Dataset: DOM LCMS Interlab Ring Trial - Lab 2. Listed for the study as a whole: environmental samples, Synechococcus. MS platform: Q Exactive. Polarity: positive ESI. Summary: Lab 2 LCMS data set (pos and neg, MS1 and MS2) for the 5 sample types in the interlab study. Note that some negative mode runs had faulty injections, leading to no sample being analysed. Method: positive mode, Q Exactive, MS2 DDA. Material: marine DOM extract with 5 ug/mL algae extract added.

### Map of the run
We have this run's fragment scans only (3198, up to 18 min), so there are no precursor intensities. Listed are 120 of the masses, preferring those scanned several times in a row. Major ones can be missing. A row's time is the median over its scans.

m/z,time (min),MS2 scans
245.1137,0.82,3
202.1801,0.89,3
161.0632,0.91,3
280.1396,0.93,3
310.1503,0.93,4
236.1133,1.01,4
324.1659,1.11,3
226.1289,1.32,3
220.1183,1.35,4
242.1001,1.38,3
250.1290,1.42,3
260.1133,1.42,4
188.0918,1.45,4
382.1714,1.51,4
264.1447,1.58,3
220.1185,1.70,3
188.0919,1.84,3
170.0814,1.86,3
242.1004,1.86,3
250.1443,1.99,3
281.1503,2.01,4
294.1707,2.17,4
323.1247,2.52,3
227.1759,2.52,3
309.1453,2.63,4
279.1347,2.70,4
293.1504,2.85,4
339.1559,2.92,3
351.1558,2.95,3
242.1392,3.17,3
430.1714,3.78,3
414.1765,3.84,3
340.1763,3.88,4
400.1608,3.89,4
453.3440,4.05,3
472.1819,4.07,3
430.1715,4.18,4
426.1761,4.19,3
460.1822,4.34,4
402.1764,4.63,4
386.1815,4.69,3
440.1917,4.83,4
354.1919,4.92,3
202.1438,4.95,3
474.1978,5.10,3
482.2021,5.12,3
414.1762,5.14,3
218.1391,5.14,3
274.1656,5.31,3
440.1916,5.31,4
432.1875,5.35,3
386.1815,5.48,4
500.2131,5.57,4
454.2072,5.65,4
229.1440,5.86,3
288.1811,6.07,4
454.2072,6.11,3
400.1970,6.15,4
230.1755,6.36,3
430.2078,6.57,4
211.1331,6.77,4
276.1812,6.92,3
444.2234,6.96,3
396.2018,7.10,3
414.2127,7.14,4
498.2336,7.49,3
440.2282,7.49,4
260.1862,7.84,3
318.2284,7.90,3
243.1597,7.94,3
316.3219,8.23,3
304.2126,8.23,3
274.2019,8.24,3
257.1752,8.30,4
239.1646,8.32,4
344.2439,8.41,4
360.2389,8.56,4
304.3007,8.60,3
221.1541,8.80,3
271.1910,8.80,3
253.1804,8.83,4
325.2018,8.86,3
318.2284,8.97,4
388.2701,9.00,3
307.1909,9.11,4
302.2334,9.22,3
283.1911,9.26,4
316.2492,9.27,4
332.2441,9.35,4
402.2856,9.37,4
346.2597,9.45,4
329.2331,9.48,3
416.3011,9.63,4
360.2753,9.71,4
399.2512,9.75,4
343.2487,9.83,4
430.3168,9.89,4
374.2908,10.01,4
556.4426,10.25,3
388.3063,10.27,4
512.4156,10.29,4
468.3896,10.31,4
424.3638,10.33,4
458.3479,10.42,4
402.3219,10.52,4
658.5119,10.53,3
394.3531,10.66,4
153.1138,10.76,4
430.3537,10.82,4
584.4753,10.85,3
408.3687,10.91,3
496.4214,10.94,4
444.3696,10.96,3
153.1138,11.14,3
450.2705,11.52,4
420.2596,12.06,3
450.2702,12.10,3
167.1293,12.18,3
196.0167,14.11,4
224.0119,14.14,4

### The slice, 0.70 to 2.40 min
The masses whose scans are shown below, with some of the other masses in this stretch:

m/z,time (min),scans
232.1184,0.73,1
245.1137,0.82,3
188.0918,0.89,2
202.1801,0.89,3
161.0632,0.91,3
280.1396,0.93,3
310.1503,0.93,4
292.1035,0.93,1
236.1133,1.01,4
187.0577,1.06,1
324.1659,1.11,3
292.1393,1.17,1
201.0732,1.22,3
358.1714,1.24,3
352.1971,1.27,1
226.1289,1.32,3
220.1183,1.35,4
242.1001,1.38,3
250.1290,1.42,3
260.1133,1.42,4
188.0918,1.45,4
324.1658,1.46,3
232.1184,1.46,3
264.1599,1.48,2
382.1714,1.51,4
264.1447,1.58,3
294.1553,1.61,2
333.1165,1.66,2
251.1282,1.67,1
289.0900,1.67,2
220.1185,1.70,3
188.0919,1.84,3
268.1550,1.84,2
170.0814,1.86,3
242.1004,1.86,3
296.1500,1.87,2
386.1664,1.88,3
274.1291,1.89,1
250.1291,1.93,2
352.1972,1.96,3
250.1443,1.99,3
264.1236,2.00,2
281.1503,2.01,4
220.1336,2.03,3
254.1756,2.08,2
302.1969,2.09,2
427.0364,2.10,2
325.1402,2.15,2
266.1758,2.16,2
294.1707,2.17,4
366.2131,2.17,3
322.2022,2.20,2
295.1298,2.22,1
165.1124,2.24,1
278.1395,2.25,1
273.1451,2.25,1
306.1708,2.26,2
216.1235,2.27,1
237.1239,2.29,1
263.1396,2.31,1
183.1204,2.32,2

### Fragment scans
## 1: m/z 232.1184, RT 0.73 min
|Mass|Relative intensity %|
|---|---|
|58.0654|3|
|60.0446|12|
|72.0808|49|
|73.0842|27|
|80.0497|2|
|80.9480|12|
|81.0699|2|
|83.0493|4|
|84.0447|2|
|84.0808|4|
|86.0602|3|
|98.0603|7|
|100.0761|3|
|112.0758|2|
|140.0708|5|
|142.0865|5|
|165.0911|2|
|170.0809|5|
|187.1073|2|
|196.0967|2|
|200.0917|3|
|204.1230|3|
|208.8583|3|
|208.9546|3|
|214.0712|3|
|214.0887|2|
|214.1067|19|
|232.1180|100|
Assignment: Tentative composition C10H18NO5+. This spectrum alone may not be enough to confirm it. (p = 0.77).
Peak assignments: 58.0654: C3H8N+; 60.0446: C2H6NO+; 72.0808: C4H10N+; 80.0497: C5H6N+; 81.0699: C6H9+; 83.0493: C5H7O+; 84.0447: C4H6NO+; 84.0808: C5H10N+; 86.0602: C4H8NO+; 98.0603: C5H8NO+; 100.0761: C5H10NO+; 112.0758: C6H10NO+; 140.0708: C7H10NO2+; 142.0865: C7H12NO2+; 170.0809: C8H12NO3+; 196.0967: C10H14NO3+; 200.0917: C9H14NO4+; 204.1230: C9H18NO4+; 214.1067: C10H16NO4+; 232.1180: precursor

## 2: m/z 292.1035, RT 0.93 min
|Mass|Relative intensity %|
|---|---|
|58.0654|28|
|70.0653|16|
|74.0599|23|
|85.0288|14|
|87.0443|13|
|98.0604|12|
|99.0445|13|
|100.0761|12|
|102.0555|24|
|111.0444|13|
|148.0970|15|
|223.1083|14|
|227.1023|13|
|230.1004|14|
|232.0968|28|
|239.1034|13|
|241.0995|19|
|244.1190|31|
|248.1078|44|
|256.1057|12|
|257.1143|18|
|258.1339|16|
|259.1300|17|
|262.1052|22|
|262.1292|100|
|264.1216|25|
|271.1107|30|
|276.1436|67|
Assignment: By mass alone: 148.0970 C6H14NO3+, 111.0444 C6H7O2+, 102.0555 C4H8NO2+, 100.0761 C5H10NO+, 99.0445 C5H7O2+, 98.0604 C5H8NO+, 87.0443 C4H7O2+, 85.0288 C4H5O2+, 74.0599 C3H8NO+, 70.0653 C4H8N+, 58.0654 C3H8N+. No formula scored well. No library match.

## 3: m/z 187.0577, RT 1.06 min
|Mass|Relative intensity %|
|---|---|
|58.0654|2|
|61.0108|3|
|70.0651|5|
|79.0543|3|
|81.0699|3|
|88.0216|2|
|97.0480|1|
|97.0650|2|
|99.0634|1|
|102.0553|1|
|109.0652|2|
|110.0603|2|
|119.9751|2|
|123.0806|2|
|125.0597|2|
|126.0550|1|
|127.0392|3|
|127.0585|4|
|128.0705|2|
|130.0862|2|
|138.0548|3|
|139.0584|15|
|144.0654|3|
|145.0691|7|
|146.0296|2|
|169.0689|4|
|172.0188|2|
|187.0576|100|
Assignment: By mass alone: 110.0603 C6H8NO+. No formula scored well. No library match.

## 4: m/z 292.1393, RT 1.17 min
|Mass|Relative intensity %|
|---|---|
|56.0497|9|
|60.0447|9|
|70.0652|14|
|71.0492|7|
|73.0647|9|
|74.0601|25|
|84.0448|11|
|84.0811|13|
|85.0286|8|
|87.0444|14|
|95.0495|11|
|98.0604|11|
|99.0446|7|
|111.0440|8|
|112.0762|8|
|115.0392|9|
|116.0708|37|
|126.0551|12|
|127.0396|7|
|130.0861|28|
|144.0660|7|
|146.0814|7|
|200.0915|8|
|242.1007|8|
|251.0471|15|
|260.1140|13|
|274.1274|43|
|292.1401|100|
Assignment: Ion formula C12H22NO7+; adduct and structure open. (p = 0.99).
Peak assignments: 56.0497: C3H6N+; 60.0447: C2H6NO+; 70.0652: C4H8N+; 71.0492: C4H7O+; 73.0647: C4H9O+; 74.0601: C3H8NO+; 84.0448: C4H6NO+; 84.0811: C5H10N+; 85.0286: C4H5O2+; 87.0444: C4H7O2+; 95.0495: C6H7O+; 98.0604: C5H8NO+; 99.0446: C5H7O2+; 111.0440: C6H7O2+; 112.0762: C6H10NO+; 115.0392: C5H7O3+; 116.0708: C5H10NO2+; 126.0551: C6H8NO2+; 127.0396: C6H7O3+; 130.0861: C6H12NO2+; 144.0660: C6H10NO3+; 146.0814: C6H12NO3+; 200.0915: C9H14NO4+; 260.1140: C11H18NO6+; 292.1401: precursor

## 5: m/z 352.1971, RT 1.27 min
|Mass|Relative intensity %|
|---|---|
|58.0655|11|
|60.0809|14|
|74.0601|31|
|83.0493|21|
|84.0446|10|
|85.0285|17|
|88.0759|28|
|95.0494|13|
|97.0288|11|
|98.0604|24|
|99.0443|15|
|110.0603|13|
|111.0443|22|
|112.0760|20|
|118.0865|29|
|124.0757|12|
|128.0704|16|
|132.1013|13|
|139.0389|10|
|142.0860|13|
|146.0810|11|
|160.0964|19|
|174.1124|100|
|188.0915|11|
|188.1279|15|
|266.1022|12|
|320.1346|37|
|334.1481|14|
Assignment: By mass alone: 146.0810 C6H12NO3+, 124.0757 C7H10NO+, 118.0865 C5H12NO2+, 112.0760 C6H10NO+, 111.0443 C6H7O2+, 110.0603 C6H8NO+, 99.0443 C5H7O2+, 98.0604 C5H8NO+, 97.0288 C5H5O2+, 95.0494 C6H7O+, 88.0759 C4H10NO+, 85.0285 C4H5O2+, 84.0446 C4H6NO+, 83.0493 C5H7O+, 74.0601 C3H8NO+, 60.0809 C3H10N+, 58.0655 C3H8N+. No formula scored well. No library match.

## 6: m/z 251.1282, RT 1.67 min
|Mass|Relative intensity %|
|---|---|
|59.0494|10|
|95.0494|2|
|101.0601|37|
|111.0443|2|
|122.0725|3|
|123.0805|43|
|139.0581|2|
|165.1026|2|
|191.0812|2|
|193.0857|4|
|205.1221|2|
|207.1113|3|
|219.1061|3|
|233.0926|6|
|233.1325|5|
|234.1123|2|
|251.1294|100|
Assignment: Likely formula C14H18O4 ([M+H]+, ion C14H19O4+). (p = 0.89).
Peak assignments: 59.0494: C3H7O+; 95.0494: C6H7O+; 101.0601: C5H9O2+; 111.0443: C6H7O2+; 193.0857: C11H13O3+; 205.1221: C13H17O2+; 251.1294: precursor

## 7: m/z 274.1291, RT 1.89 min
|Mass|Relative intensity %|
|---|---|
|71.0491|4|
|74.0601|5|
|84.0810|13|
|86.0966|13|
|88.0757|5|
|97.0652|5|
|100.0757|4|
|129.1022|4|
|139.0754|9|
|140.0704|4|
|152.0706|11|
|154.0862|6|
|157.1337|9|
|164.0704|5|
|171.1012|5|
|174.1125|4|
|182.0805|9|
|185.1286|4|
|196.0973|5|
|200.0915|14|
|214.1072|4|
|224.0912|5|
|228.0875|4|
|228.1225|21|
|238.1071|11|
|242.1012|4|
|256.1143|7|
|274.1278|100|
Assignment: Likely formula C12H19NO6 ([M+H]+, ion C12H20NO6+). (p = 0.86). Likely class: Carboxylic acids and derivatives.
Peak assignments: 71.0491: C4H7O+; 74.0601: C3H8NO+; 84.0810: C5H10N+; 86.0966: C5H12N+; 88.0757: C4H10NO+; 97.0652: C6H9O+; 100.0757: C5H10NO+; 139.0754: C8H11O2+; 140.0704: C7H10NO2+; 152.0706: C8H10NO2+; 154.0862: C8H12NO2+; 164.0704: C9H10NO2+; 171.1012: C9H15O3+; 174.1125: C8H16NO3+; 182.0805: C9H12NO3+; 196.0973: C10H14NO3+; 200.0915: C9H14NO4+; 214.1072: C10H16NO4+; 224.0912: C11H14NO4+; 228.0875: C10H14NO5+; 228.1225: C11H18NO4+; 238.1071: C12H16NO4+; 274.1278: precursor

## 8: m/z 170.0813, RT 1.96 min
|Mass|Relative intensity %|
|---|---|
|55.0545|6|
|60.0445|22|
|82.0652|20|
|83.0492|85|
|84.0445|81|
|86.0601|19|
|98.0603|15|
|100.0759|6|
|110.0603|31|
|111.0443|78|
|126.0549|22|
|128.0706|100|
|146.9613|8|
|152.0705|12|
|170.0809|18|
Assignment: Ion formula C8H12NO3+; adduct and structure open. Possibly formed in the source. (p = 1.00).
Peak assignments: 55.0545: C4H7+; 60.0445: C2H6NO+; 82.0652: C5H8N+; 83.0492: C5H7O+; 84.0445: C4H6NO+; 86.0601: C4H8NO+; 98.0603: C5H8NO+; 100.0759: C5H10NO+; 110.0603: C6H8NO+; 111.0443: C6H7O2+; 126.0549: C6H8NO2+; 128.0706: C6H10NO2+; 152.0705: C8H10NO2+; 170.0809: precursor

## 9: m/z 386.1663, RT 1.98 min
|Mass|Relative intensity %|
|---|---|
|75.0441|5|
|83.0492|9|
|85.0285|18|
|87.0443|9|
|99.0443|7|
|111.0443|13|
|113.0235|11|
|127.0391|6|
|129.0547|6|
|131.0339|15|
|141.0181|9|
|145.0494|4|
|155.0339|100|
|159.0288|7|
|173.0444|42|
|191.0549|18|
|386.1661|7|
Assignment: Likely formula C14H24O11 ([M+NH4]+, ion C14H28NO11+). (p = 0.99). Likely class: Organooxygen compounds.
Peak assignments: 75.0441: C3H7O2+; 83.0492: C5H7O+; 85.0285: C4H5O2+; 87.0443: C4H7O2+; 99.0443: C5H7O2+; 111.0443: C6H7O2+; 113.0235: C5H5O3+; 127.0391: C6H7O3+; 129.0547: C6H9O3+; 131.0339: C5H7O4+; 141.0181: C6H5O4+; 145.0494: C6H9O4+; 155.0339: C7H7O4+; 159.0288: C6H7O5+; 173.0444: C7H9O5+; 191.0549: C7H11O6+; 386.1661: precursor

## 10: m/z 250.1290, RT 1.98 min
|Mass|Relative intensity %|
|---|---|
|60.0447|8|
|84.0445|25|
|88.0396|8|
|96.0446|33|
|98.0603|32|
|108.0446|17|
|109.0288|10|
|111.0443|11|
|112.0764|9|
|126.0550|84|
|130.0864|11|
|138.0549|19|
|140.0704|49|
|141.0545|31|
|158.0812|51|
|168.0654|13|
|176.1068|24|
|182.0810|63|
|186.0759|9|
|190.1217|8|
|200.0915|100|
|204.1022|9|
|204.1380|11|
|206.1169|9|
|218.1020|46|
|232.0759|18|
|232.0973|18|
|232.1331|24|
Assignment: Likely formula C10H19NO6 ([M+H]+, ion C10H20NO6+). (p = 0.98). Likely class: Organooxygen compounds.
Peak assignments: 60.0447: C2H6NO+; 84.0445: C4H6NO+; 88.0396: C3H6NO2+; 96.0446: C5H6NO+; 98.0603: C5H8NO+; 108.0446: C6H6NO+; 109.0288: C6H5O2+; 111.0443: C6H7O2+; 112.0764: C6H10NO+; 126.0550: C6H8NO2+; 130.0864: C6H12NO2+; 138.0549: C7H8NO2+; 140.0704: C7H10NO2+; 141.0545: C7H9O3+; 158.0812: C7H12NO3+; 168.0654: C8H10NO3+; 182.0810: C9H12NO3+; 186.0759: C8H12NO4+; 200.0915: C9H14NO4+; 218.1020: C9H16NO5+

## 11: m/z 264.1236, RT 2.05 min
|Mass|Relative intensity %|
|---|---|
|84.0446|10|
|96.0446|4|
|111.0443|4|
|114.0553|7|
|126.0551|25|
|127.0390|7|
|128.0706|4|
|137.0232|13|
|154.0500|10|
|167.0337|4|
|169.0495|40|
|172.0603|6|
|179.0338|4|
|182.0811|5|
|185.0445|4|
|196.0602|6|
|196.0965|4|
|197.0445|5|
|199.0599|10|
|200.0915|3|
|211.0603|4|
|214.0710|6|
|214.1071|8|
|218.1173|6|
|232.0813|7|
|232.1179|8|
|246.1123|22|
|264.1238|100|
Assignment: Ion formula C14H18NO4+; adduct and structure open. (p = 1.00).
Peak assignments: 84.0446: C4H6NO+; 96.0446: C5H6NO+; 111.0443: C6H7O2+; 114.0553: C5H8NO2+; 126.0551: C6H8NO2+; 127.0390: C6H7O3+; 128.0706: C6H10NO2+; 137.0232: C7H5O3+; 154.0500: C7H8NO3+; 167.0337: C8H7O4+; 169.0495: C8H9O4+; 172.0603: C7H10NO4+; 179.0338: C9H7O4+; 182.0811: C9H12NO3+; 196.0602: C9H10NO4+; 196.0965: C10H14NO3+; 200.0915: C9H14NO4+; 214.1071: C10H16NO4+; 218.1173: C13H16NO2+; 246.1123: C14H16NO3+; 264.1238: precursor

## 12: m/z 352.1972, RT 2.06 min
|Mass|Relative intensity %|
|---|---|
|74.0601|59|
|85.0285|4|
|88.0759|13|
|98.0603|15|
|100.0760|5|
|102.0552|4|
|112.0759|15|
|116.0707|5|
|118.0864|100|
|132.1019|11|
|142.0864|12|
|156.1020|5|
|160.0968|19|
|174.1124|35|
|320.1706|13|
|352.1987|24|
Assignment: Likely formula C15H29NO8 ([M+H]+, ion C15H30NO8+). (p = 0.97).
Peak assignments: 74.0601: C3H8NO+; 85.0285: C4H5O2+; 88.0759: C4H10NO+; 98.0603: C5H8NO+; 100.0760: C5H10NO+; 102.0552: C4H8NO2+; 112.0759: C6H10NO+; 116.0707: C5H10NO2+; 118.0864: C5H12NO2+; 132.1019: C6H14NO2+; 142.0864: C7H12NO2+; 156.1020: C8H14NO2+; 160.0968: C7H14NO3+; 174.1124: C8H16NO3+; 320.1706: C14H26NO7+; 352.1987: precursor

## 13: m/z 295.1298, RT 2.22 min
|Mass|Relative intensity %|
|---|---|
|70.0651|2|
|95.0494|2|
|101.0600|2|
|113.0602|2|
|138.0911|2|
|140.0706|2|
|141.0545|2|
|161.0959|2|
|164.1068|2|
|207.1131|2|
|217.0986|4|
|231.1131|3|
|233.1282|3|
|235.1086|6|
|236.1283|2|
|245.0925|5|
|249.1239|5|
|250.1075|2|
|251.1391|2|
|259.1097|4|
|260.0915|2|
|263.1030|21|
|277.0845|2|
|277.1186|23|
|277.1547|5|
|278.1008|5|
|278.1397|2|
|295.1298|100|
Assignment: Likely formula C14H18N2O5 ([M+H]+, ion C14H19N2O5+). (p = 0.75).
Peak assignments: 70.0651: C4H8N+; 95.0494: C6H7O+; 101.0600: C5H9O2+; 113.0602: C6H9O2+; 138.0911: C8H12NO+; 140.0706: C7H10NO2+; 141.0545: C7H9O3+; 161.0959: C11H13O+; 164.1068: C10H14NO+; 207.1131: C11H15N2O2+; 231.1131: C13H15N2O2+; 233.1282: C13H17N2O2+; 235.1086: C12H15N2O3+; 236.1283: C13H18NO3+; 245.0925: C13H13N2O3+; 249.1239: C13H17N2O3+; 250.1075: C13H16NO4+; 251.1391: C13H19N2O3+; 260.0915: C14H14NO4+; 263.1030: C13H15N2O4+; 277.1186: C14H17N2O4+; 295.1298: precursor

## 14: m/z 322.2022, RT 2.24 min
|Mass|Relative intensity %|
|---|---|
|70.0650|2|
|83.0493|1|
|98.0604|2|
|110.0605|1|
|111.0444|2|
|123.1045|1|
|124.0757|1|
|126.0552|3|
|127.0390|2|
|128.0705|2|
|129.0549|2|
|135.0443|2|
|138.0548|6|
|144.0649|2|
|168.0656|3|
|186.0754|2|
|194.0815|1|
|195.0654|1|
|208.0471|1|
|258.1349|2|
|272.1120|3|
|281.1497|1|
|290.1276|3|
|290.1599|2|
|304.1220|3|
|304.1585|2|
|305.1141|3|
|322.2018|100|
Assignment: Ion formula C18H28NO4+; adduct and structure open. (p = 0.99).
Peak assignments: 70.0650: C4H8N+; 83.0493: C5H7O+; 98.0604: C5H8NO+; 110.0605: C6H8NO+; 111.0444: C6H7O2+; 124.0757: C7H10NO+; 126.0552: C6H8NO2+; 127.0390: C6H7O3+; 128.0705: C6H10NO2+; 129.0549: C6H9O3+; 135.0443: C8H7O2+; 138.0548: C7H8NO2+; 144.0649: C6H10NO3+; 168.0656: C8H10NO3+; 186.0754: C8H12NO4+; 194.0815: C10H12NO3+; 195.0654: C10H11O4+; 322.2018: precursor

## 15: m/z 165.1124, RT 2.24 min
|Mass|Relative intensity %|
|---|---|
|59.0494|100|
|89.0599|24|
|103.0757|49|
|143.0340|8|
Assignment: [M+H]+ of C7H16O4, probably Triethylene glycol monomethyl ether, COCCOCCOCCO. (p = 0.74). Likely class: Organooxygen compounds.
Peak assignments: 59.0494: C3H7O+; 89.0599: C4H9O2+; 103.0757: C5H11O2+ (piece *CCOCCOC)
Structure candidates for C7H16O4 [M+H]+, most likely first: 74% Triethylene glycol monomethyl ether, COCCOCCOCCO; 26% not listed

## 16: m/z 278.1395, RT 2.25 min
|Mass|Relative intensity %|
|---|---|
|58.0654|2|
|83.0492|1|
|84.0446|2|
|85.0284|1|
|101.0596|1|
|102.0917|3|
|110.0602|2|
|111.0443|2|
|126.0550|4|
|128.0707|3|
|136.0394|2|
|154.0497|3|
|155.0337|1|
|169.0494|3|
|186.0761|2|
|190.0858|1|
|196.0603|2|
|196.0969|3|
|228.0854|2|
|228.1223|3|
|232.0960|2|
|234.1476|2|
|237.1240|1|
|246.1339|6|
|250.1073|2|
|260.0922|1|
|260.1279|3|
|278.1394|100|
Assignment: Ion formula C15H20NO4+; adduct and structure open. (p = 0.99).
Peak assignments: 58.0654: C3H8N+; 83.0492: C5H7O+; 84.0446: C4H6NO+; 85.0284: C4H5O2+; 101.0596: C5H9O2+; 102.0917: C5H12NO+; 110.0602: C6H8NO+; 111.0443: C6H7O2+; 126.0550: C6H8NO2+; 128.0707: C6H10NO2+; 136.0394: C7H6NO2+; 154.0497: C7H8NO3+; 155.0337: C7H7O4+; 169.0494: C8H9O4+; 186.0761: C8H12NO4+; 190.0858: C11H12NO2+; 196.0603: C9H10NO4+; 196.0969: C10H14NO3+; 228.1223: C11H18NO4+; 232.0960: C13H14NO3+; 250.1073: C13H16NO4+; 260.1279: C15H18NO3+; 278.1394: precursor

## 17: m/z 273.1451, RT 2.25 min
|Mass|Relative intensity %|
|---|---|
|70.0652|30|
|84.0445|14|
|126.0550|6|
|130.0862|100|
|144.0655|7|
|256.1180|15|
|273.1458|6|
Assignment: Likely formula C12H20N2O5 ([M+H]+, ion C12H21N2O5+). (p = 0.97). Likely class: Carboxylic acids and derivatives.
Peak assignments: 70.0652: C4H8N+; 84.0445: C4H6NO+; 126.0550: C6H8NO2+; 130.0862: C6H12NO2+; 144.0655: C6H10NO3+; 256.1180: C12H18NO5+; 273.1458: precursor
Structure candidates for C12H20N2O5 [M+H]+, most likely first: 17% COC(=O)C(N)CCC(=O)N1CCCC1C(=O)OC (in silico); 83% not listed

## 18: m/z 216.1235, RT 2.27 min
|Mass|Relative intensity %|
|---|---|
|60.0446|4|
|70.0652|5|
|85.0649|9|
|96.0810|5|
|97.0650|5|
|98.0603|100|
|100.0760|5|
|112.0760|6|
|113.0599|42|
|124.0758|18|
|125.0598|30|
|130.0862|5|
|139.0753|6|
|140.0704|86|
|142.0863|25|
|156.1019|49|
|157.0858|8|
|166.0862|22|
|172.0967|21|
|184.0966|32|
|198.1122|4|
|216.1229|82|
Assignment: Ion formula C10H18NO4+; adduct and structure open. (p = 1.00).
Peak assignments: 60.0446: C2H6NO+; 70.0652: C4H8N+; 85.0649: C5H9O+; 96.0810: C6H10N+; 97.0650: C6H9O+; 98.0603: C5H8NO+; 100.0760: C5H10NO+; 112.0760: C6H10NO+; 113.0599: C6H9O2+; 124.0758: C7H10NO+; 125.0598: C7H9O2+; 130.0862: C6H12NO2+; 139.0753: C8H11O2+; 140.0704: C7H10NO2+; 142.0863: C7H12NO2+; 156.1019: C8H14NO2+; 157.0858: C8H13O3+; 166.0862: C9H12NO2+; 172.0967: C8H14NO3+; 184.0966: C9H14NO3+; 198.1122: C10H16NO3+; 216.1229: precursor

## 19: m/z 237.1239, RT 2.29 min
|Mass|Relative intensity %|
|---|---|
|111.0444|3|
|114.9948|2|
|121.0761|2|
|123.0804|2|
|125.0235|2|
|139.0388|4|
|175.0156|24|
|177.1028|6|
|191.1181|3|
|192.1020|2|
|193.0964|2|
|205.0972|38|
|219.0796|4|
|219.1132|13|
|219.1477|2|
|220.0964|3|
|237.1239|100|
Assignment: Likely formula C12H16N2O3 ([M+H]+, ion C12H17N2O3+). (p = 0.86).
Peak assignments: 111.0444: C6H7O2+; 121.0761: C7H9N2+; 125.0235: C6H5O3+; 139.0388: C7H7O3+; 177.1028: C10H13N2O+; 191.1181: C11H15N2O+; 192.1020: C11H14NO2+; 193.0964: C10H13N2O2+; 205.0972: C11H13N2O2+; 219.1132: C12H15N2O2+; 220.0964: C12H14NO3+; 237.1239: precursor

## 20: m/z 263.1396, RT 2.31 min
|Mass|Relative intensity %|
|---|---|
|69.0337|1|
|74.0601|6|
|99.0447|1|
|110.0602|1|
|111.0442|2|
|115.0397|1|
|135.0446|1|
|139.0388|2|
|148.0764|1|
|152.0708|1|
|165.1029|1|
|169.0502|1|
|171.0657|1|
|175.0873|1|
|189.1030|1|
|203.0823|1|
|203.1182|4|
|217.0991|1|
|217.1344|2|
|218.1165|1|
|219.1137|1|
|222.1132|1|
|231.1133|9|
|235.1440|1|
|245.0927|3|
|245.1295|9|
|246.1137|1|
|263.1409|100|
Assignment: Ion formula C14H19N2O3+; adduct and structure open. (p = 0.99).
Peak assignments: 69.0337: C4H5O+; 74.0601: C3H8NO+; 99.0447: C5H7O2+; 110.0602: C6H8NO+; 111.0442: C6H7O2+; 115.0397: C5H7O3+; 135.0446: C8H7O2+; 139.0388: C7H7O3+; 148.0764: C9H10NO+; 152.0708: C8H10NO2+; 165.1029: C9H13N2O+; 175.0873: C10H11N2O+; 189.1030: C11H13N2O+; 203.0823: C11H11N2O2+; 203.1182: C12H15N2O+; 217.1344: C13H17N2O+; 219.1137: C12H15N2O2+; 222.1132: C12H16NO3+; 231.1133: C13H15N2O2+; 235.1440: C13H19N2O2+; 245.1295: C14H17N2O2+; 246.1137: C14H16NO3+; 263.1409: precursor

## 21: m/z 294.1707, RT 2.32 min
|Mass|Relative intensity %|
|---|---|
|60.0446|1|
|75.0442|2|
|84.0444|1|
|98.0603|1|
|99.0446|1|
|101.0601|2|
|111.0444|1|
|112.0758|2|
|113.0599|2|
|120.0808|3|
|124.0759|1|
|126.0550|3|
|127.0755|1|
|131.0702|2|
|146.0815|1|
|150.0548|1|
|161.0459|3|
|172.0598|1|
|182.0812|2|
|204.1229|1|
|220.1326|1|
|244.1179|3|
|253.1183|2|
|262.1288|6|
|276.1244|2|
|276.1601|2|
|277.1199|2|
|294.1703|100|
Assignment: Tentative composition C16H24NO4+. (p = 0.78).
Peak assignments: 60.0446: C2H6NO+; 75.0442: C3H7O2+; 84.0444: C4H6NO+; 98.0603: C5H8NO+; 99.0446: C5H7O2+; 101.0601: C5H9O2+; 111.0444: C6H7O2+; 112.0758: C6H10NO+; 113.0599: C6H9O2+; 120.0808: C8H10N+; 124.0759: C7H10NO+; 126.0550: C6H8NO2+; 127.0755: C7H11O2+; 131.0702: C6H11O3+; 146.0815: C6H12NO3+; 150.0548: C8H8NO2+; 172.0598: C7H10NO4+; 182.0812: C9H12NO3+; 204.1229: C9H18NO4+; 220.1326: C13H18NO2+; 276.1601: C16H22NO3+; 294.1703: precursor

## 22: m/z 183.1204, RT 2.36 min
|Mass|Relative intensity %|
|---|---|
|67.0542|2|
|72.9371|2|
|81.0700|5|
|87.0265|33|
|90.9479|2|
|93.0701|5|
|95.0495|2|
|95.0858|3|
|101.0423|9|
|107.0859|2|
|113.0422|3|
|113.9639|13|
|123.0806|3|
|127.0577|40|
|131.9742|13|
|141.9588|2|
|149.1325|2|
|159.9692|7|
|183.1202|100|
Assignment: Tentative composition C11H19S+. (p = 0.76).
Peak assignments: 67.0542: C5H7+; 81.0700: C6H9+; 87.0265: C4H7S+; 93.0701: C7H9+; 95.0858: C7H11+; 101.0423: C5H9S+; 107.0859: C8H11+; 113.0422: C6H9S+; 127.0577: C7H11S+; 149.1325: C11H17+; 183.1202: precursor

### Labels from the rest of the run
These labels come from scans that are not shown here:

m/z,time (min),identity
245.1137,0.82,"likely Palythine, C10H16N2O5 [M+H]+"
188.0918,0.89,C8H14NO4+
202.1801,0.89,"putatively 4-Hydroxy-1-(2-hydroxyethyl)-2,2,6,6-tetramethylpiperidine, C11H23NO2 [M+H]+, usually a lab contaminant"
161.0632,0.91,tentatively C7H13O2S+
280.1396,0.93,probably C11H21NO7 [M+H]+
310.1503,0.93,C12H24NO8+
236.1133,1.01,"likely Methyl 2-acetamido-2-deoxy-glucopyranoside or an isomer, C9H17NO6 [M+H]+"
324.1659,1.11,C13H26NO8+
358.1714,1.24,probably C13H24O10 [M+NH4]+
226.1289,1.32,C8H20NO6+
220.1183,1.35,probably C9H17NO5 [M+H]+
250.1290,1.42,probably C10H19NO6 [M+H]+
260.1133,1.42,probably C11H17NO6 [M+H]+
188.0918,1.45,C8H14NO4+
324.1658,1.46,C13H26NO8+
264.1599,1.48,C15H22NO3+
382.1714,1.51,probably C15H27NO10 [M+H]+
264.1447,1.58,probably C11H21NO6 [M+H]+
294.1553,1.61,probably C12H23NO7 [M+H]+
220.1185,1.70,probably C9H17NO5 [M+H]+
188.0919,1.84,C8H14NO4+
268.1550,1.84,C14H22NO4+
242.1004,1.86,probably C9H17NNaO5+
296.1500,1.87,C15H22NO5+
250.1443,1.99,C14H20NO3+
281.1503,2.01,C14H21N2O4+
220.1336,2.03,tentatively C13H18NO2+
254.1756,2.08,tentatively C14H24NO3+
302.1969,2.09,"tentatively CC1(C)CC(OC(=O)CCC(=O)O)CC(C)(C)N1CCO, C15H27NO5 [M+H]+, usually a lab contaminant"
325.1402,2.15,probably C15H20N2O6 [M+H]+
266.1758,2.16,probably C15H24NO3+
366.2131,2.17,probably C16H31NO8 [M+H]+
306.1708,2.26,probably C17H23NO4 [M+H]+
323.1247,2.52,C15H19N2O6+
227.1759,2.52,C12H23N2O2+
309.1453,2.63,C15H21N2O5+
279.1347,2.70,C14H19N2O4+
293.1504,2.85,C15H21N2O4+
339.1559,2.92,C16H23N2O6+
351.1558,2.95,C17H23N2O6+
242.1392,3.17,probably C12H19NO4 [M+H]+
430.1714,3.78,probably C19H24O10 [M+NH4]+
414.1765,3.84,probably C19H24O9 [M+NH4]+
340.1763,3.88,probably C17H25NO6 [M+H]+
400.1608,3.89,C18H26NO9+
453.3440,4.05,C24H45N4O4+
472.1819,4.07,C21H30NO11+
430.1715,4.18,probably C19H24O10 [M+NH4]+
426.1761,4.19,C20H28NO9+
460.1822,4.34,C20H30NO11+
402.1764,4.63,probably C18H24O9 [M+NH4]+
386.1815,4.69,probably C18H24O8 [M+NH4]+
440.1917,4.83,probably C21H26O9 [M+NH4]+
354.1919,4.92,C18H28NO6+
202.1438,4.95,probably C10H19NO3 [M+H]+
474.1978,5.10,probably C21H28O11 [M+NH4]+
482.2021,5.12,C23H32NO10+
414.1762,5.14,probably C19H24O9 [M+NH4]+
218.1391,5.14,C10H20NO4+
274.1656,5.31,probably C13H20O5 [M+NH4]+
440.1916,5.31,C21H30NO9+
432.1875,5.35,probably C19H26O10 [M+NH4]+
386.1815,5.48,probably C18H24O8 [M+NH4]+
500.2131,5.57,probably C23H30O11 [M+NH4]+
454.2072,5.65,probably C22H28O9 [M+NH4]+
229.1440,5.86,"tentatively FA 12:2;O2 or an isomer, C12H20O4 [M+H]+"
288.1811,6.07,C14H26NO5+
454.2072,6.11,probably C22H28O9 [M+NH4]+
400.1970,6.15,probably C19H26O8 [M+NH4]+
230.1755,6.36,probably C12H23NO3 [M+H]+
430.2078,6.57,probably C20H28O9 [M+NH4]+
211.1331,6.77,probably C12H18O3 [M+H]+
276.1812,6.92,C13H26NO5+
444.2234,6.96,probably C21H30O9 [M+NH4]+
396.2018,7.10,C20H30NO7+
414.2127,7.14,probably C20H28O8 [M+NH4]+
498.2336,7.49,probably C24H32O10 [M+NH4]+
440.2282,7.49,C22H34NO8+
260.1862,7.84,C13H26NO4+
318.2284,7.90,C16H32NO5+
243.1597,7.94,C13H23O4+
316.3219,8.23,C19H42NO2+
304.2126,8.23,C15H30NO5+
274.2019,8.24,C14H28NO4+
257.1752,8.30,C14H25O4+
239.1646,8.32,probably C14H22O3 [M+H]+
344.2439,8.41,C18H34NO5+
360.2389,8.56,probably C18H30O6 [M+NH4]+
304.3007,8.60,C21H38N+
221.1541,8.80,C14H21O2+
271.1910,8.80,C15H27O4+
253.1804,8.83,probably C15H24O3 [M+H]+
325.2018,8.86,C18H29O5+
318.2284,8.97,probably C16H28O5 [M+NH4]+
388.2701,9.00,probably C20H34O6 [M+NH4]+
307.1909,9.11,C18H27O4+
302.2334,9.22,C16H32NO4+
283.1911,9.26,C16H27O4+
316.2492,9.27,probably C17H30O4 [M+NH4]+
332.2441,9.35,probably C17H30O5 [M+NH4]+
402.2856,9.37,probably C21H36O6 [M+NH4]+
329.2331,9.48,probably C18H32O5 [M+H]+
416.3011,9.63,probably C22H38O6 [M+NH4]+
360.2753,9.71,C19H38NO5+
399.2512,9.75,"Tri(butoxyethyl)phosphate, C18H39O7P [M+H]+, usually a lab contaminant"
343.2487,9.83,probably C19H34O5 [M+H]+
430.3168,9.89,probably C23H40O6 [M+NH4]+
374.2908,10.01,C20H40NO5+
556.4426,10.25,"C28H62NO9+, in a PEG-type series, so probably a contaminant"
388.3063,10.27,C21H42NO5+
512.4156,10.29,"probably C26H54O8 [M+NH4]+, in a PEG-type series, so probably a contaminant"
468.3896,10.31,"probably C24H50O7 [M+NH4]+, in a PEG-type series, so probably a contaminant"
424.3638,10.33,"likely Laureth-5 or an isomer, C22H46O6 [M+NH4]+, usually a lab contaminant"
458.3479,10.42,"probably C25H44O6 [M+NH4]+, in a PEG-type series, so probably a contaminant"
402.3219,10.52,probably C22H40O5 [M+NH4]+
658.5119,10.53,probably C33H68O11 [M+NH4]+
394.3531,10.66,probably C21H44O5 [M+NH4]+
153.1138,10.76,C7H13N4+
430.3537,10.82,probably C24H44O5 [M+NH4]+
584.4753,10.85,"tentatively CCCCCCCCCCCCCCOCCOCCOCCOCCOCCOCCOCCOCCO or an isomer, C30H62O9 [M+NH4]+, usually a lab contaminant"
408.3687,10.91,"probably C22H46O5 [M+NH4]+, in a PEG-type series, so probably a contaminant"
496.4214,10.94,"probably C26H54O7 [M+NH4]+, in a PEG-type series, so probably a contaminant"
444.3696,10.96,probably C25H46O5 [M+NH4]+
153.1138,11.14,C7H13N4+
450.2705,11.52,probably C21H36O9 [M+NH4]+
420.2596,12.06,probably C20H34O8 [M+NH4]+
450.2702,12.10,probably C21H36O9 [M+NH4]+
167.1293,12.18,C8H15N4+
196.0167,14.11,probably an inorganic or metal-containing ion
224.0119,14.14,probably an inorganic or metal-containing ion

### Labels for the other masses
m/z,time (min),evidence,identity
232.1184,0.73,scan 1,tentatively C10H18NO5+
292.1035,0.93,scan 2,unknown
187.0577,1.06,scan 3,unknown
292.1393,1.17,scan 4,C12H22NO7+
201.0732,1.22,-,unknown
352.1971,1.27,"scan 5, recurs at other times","unknown (perhaps background, or a peak's tail)"
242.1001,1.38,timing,probably [M+Na]+ of the molecule that gives 220.1183 (C9H17NO5)
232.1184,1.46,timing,probably [M+H-H2O]+ of the molecule that gives 250.1290 (C10H19NO6)
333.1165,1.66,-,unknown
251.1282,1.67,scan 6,probably C14H18O4 [M+H]+
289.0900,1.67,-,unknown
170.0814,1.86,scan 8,C8H12NO3+
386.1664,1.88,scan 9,probably C14H24O11 [M+NH4]+
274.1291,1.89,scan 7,probably C12H19NO6 [M+H]+
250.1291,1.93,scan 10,probably C10H19NO6 [M+H]+
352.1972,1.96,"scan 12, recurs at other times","probably C15H29NO8 [M+H]+ (perhaps background, or a peak's tail)"
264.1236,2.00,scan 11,C14H18NO4+
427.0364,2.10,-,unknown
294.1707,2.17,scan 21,tentatively C16H24NO4+
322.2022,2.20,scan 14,C18H28NO4+
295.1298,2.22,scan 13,probably C14H18N2O5 [M+H]+
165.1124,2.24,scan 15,"likely Triethylene glycol monomethyl ether, C7H16O4 [M+H]+, usually a lab contaminant"
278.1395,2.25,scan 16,C15H20NO4+
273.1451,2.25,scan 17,probably C12H20N2O5 [M+H]+
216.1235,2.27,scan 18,C10H18NO4+
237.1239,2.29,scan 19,probably C12H16N2O3 [M+H]+
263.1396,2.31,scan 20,C14H19N2O3+
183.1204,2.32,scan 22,tentatively C11H19S+
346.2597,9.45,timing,probably [M+NH4]+ of the molecule that gives 329.2331 (C18H32O5)

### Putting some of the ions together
- At 1.35 min, 2 masses probably come from one molecule, C9H17NO5: 220.1183 [M+H]+ and 242.1001 [M+Na]+.
- At 1.42 min, 2 masses probably come from one molecule, C10H19NO6: 250.1290 [M+H]+ and 232.1184 [M+H-H2O]+.
- At 9.48 min, 2 masses probably come from one molecule, C18H32O5: 329.2331 [M+H]+ and 346.2597 [M+NH4]+.